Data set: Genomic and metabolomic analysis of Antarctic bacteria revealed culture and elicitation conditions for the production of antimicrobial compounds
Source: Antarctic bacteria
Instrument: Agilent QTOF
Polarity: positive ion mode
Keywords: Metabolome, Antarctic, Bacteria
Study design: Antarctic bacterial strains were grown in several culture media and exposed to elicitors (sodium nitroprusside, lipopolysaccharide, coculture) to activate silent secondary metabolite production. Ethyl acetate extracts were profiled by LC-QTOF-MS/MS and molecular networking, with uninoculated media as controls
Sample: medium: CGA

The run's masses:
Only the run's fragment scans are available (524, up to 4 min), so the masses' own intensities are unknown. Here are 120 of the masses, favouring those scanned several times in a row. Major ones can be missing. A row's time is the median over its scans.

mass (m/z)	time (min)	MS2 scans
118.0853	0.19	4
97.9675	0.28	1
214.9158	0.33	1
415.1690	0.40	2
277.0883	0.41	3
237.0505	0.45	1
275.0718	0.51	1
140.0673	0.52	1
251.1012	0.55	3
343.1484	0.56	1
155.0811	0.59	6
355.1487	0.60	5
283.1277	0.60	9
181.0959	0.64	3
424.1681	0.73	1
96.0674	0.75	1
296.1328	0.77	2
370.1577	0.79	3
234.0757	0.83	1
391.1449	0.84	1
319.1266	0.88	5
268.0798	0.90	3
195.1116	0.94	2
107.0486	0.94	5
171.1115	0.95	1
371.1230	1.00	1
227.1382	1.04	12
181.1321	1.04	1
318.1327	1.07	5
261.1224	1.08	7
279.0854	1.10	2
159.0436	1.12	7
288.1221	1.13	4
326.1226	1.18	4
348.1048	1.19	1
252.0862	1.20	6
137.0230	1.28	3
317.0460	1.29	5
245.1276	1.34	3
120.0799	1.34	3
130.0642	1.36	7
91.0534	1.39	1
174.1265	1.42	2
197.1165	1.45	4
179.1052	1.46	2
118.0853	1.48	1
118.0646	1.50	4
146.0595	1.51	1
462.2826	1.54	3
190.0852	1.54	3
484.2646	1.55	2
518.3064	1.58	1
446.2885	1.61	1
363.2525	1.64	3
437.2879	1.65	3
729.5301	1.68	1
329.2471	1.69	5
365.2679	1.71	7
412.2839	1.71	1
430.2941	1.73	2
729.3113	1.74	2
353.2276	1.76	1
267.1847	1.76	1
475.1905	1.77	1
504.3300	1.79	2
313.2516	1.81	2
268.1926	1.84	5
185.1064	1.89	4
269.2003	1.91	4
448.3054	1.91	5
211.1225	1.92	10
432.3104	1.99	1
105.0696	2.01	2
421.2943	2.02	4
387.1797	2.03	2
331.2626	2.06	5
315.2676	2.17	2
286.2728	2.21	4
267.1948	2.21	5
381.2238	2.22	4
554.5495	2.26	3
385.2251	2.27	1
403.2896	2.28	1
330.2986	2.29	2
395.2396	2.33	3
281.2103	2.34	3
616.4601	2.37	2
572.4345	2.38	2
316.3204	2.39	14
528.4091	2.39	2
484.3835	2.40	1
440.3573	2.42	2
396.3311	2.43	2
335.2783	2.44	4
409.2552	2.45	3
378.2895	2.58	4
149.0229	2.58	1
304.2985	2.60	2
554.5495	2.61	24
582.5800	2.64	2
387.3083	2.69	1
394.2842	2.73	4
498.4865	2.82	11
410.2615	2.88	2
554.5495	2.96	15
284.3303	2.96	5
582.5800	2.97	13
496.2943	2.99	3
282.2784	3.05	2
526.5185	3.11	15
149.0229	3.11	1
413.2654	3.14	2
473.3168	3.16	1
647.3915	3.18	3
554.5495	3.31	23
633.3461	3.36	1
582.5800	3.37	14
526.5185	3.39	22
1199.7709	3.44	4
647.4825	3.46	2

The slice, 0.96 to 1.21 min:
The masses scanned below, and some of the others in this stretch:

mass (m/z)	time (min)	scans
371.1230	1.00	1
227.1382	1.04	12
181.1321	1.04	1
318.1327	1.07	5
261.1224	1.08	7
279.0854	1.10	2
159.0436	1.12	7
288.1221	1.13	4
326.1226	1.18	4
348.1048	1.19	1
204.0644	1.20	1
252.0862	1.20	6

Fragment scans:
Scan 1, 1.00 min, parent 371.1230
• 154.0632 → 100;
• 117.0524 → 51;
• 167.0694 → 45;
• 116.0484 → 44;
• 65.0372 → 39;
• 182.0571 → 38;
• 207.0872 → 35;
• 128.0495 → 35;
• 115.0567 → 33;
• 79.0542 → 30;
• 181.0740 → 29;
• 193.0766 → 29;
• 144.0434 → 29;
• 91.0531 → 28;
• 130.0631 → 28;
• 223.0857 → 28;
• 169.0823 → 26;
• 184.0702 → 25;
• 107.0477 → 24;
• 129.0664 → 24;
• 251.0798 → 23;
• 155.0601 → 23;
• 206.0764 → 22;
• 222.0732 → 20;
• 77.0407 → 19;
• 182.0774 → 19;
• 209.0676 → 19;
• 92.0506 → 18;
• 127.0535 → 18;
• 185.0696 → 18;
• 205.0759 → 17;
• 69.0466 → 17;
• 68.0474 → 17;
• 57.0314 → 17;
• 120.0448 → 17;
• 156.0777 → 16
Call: Fragments with one fitting formula: 128.0495 C9H6N+, 79.0542 C6H7+.

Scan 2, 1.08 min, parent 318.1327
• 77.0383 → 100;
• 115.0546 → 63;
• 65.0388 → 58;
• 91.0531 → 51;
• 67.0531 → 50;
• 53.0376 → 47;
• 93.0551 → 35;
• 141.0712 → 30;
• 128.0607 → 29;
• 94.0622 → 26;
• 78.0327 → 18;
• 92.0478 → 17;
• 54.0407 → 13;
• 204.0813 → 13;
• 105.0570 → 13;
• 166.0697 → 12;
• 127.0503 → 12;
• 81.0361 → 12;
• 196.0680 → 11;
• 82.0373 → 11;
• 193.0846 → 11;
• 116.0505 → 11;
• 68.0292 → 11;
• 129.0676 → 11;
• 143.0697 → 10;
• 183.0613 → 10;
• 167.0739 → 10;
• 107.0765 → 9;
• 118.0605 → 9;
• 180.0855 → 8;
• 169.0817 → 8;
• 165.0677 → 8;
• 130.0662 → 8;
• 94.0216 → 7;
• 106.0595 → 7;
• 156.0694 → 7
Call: Tentative composition C17H20NO5+. Confidence 0.63.
Assigned peaks:
- 204.0813 C15H10N+
- 193.0846 C11H13O3+
- 180.0855 C6H14NO5+
- 166.0697 C5H12NO5+
- 165.0677 C13H9+
- 143.0697 C7H11O3+
- 116.0505 C8H6N+
- 115.0546 C9H7+
- 93.0551 C3H9O3+
- 92.0478 C6H6N+
- 91.0531 C7H7+
- 78.0327 C5H4N+
- 77.0383 C6H5+
- 67.0531 C5H7+
- 65.0388 C5H5+
- 53.0376 C4H5+

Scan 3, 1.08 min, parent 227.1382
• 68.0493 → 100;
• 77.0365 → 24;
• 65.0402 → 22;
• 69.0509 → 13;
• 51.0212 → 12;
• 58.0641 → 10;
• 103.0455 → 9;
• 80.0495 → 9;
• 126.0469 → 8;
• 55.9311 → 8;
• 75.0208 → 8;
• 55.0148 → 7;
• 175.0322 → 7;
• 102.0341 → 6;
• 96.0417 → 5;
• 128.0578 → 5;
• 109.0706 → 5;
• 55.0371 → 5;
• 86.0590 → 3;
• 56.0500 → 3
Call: Tentatively cyclo(L-Leu-L-4-Hyp), CC(C)CC1NC(=O)C2CC(O)CN2C1=O or a related isomer (C11H18N2O3, [M+H]+). A better scan would help confirm this. Confidence 0.58.
Candidates for C11H18N2O3 [M+H]+, with the chance of each:
- cyclo(L-Leu-L-4-Hyp), CC(C)CC1NC(=O)C2CC(O)CN2C1=O 21%
- CC(C)CC1NC(=O)C2C(O)CCN2C1=O 5%
- CCC(C)C1NC(=O)C2CC(O)CN2C1=O 4%
- CCC(C)C1NC(=O)C2C(O)CCN2C1=O 4%
- something else 66%
Assigned peaks:
- 102.0341 C7H4N+
- 80.0495 C5H6N+
- 68.0493 C4H6N+
- 58.0641 C3H8N+
- 51.0212 C4H3+

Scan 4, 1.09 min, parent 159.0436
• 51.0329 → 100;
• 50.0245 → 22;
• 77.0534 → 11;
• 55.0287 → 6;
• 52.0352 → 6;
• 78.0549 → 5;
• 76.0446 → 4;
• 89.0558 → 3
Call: Ion formula C10H7O2+; adduct and structure open. A better scan would help confirm this. Some main peaks are unassigned, so the spectrum may be mixed.

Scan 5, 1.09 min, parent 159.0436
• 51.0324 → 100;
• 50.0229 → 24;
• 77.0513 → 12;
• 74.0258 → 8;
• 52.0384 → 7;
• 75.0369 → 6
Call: Ion formula C10H7O2+; adduct and structure open. A better scan would help confirm this. Some main peaks are unassigned, so the spectrum may be mixed.

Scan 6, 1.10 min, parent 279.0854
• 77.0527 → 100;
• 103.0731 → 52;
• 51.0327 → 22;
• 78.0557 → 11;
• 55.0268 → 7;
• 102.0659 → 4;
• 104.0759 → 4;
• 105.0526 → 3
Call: Tentative composition C14H15O6+. A better scan would help confirm this. Some main peaks are unassigned, so the spectrum may be mixed.

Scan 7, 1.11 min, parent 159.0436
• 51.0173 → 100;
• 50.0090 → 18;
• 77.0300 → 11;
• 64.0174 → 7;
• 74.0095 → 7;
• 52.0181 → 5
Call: Ion formula C10H7O2+; adduct and structure open. A better scan would help confirm this. Some main peaks are unassigned, so the spectrum may be mixed.

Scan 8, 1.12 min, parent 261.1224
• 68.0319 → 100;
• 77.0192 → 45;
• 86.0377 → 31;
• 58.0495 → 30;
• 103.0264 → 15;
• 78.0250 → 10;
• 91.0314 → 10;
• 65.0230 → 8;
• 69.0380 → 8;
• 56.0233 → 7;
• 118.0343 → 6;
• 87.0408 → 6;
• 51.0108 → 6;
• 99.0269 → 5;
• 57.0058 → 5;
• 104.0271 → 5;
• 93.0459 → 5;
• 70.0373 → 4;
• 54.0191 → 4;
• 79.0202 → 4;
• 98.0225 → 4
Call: Tentative composition C14H17N2O3+. A better scan would help confirm this. Some main peaks are unassigned, so the spectrum may be mixed.

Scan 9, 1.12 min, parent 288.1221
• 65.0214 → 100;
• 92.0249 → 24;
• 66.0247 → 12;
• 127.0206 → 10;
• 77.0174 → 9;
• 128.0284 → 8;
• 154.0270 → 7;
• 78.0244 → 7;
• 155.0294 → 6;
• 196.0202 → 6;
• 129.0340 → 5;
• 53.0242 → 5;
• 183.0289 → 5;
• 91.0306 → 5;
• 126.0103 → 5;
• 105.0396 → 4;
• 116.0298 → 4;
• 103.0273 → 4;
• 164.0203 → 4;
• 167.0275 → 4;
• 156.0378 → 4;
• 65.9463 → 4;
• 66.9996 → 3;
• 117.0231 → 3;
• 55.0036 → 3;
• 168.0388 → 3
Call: Tentative composition C16H18NO4+. A better scan would help confirm this. Some main peaks are unassigned, so the spectrum may be mixed.

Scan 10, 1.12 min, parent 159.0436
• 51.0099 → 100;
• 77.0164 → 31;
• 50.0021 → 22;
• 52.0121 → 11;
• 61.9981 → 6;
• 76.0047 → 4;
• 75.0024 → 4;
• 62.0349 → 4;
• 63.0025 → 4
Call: Ion formula C10H7O2+; adduct and structure open. A better scan would help confirm this. Some main peaks are unassigned, so the spectrum may be mixed.

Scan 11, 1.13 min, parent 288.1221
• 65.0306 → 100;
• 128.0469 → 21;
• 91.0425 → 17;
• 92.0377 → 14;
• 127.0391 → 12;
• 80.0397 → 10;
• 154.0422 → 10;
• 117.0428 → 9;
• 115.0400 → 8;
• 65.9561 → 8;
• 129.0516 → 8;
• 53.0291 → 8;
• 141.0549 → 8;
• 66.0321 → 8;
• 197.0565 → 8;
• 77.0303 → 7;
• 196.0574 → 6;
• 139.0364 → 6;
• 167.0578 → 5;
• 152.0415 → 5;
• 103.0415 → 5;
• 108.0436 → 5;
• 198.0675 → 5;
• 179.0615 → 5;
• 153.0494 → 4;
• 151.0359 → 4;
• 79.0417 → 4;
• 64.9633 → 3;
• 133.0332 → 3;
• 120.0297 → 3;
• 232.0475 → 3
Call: Tentative composition C16H18NO4+. A better scan would help confirm this. Some main peaks are unassigned, so the spectrum may be mixed.

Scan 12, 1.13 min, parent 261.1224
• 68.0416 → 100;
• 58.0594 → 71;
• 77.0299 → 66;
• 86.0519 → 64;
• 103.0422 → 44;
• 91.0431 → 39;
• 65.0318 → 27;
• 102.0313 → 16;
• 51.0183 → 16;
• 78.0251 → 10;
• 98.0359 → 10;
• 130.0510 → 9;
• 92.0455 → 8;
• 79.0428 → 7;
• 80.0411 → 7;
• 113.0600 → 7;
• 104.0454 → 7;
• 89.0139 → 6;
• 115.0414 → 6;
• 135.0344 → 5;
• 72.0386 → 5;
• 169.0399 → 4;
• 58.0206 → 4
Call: Tentative composition C14H17N2O3+. A better scan would help confirm this. Some main peaks are unassigned, so the spectrum may be mixed.

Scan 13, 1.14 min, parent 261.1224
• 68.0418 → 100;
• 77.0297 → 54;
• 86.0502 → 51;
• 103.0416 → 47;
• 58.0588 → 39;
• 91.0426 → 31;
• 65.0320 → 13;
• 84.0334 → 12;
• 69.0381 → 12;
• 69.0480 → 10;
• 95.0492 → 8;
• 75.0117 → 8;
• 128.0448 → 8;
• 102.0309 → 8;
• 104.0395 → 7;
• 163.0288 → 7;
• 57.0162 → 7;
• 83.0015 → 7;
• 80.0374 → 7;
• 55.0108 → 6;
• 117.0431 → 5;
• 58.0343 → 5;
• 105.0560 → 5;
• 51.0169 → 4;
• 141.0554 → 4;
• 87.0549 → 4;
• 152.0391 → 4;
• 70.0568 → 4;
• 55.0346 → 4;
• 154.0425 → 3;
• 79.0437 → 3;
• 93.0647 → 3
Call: Ion formula C14H17N2O3+; adduct and structure open. A better scan would help confirm this. Some main peaks are unassigned, so the spectrum may be mixed.

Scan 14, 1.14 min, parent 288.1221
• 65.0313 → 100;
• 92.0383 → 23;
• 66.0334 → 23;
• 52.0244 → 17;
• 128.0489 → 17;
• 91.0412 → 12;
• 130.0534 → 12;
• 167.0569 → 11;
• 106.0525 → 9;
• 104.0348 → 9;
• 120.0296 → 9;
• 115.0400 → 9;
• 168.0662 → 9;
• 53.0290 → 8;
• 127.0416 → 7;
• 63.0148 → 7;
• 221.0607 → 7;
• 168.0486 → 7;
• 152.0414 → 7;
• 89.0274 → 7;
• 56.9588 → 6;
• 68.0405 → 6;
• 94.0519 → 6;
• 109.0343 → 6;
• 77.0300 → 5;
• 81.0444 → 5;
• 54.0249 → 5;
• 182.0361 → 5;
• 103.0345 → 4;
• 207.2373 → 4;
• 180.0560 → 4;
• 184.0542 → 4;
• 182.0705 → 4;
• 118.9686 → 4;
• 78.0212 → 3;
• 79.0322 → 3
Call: Tentative composition C16H18NO4+. A better scan would help confirm this. Some main peaks are unassigned, so the spectrum may be mixed.

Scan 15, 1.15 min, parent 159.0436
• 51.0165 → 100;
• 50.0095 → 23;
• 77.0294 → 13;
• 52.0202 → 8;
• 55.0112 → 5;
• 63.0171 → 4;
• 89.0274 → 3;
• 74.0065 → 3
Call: Ion formula C10H7O2+; adduct and structure open. A better scan would help confirm this. Some main peaks are unassigned, so the spectrum may be mixed.

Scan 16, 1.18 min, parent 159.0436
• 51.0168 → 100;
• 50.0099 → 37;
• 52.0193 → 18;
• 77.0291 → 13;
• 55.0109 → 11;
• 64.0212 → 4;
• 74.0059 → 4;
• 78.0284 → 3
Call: Ion formula C10H7O2+; adduct and structure open. A better scan would help confirm this. Some main peaks are unassigned, so the spectrum may be mixed.

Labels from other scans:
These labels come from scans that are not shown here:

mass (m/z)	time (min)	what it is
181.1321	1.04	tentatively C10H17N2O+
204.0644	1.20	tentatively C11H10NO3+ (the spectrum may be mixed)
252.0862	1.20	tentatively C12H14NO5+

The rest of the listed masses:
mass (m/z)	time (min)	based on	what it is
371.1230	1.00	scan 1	no label
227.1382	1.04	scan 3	tentatively cyclo(L-Leu-L-4-Hyp) or an isomer, C11H18N2O3 [M+H]+
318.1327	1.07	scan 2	tentatively C17H20NO5+
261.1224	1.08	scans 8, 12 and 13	tentatively C14H17N2O3+ (the spectrum may be mixed)
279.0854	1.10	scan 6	tentatively C14H15O6+ (the spectrum may be mixed)
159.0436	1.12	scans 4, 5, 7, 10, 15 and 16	probably C10H7O2+ (the spectrum may be mixed)
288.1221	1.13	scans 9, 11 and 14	tentatively C16H18NO4+ (the spectrum may be mixed)
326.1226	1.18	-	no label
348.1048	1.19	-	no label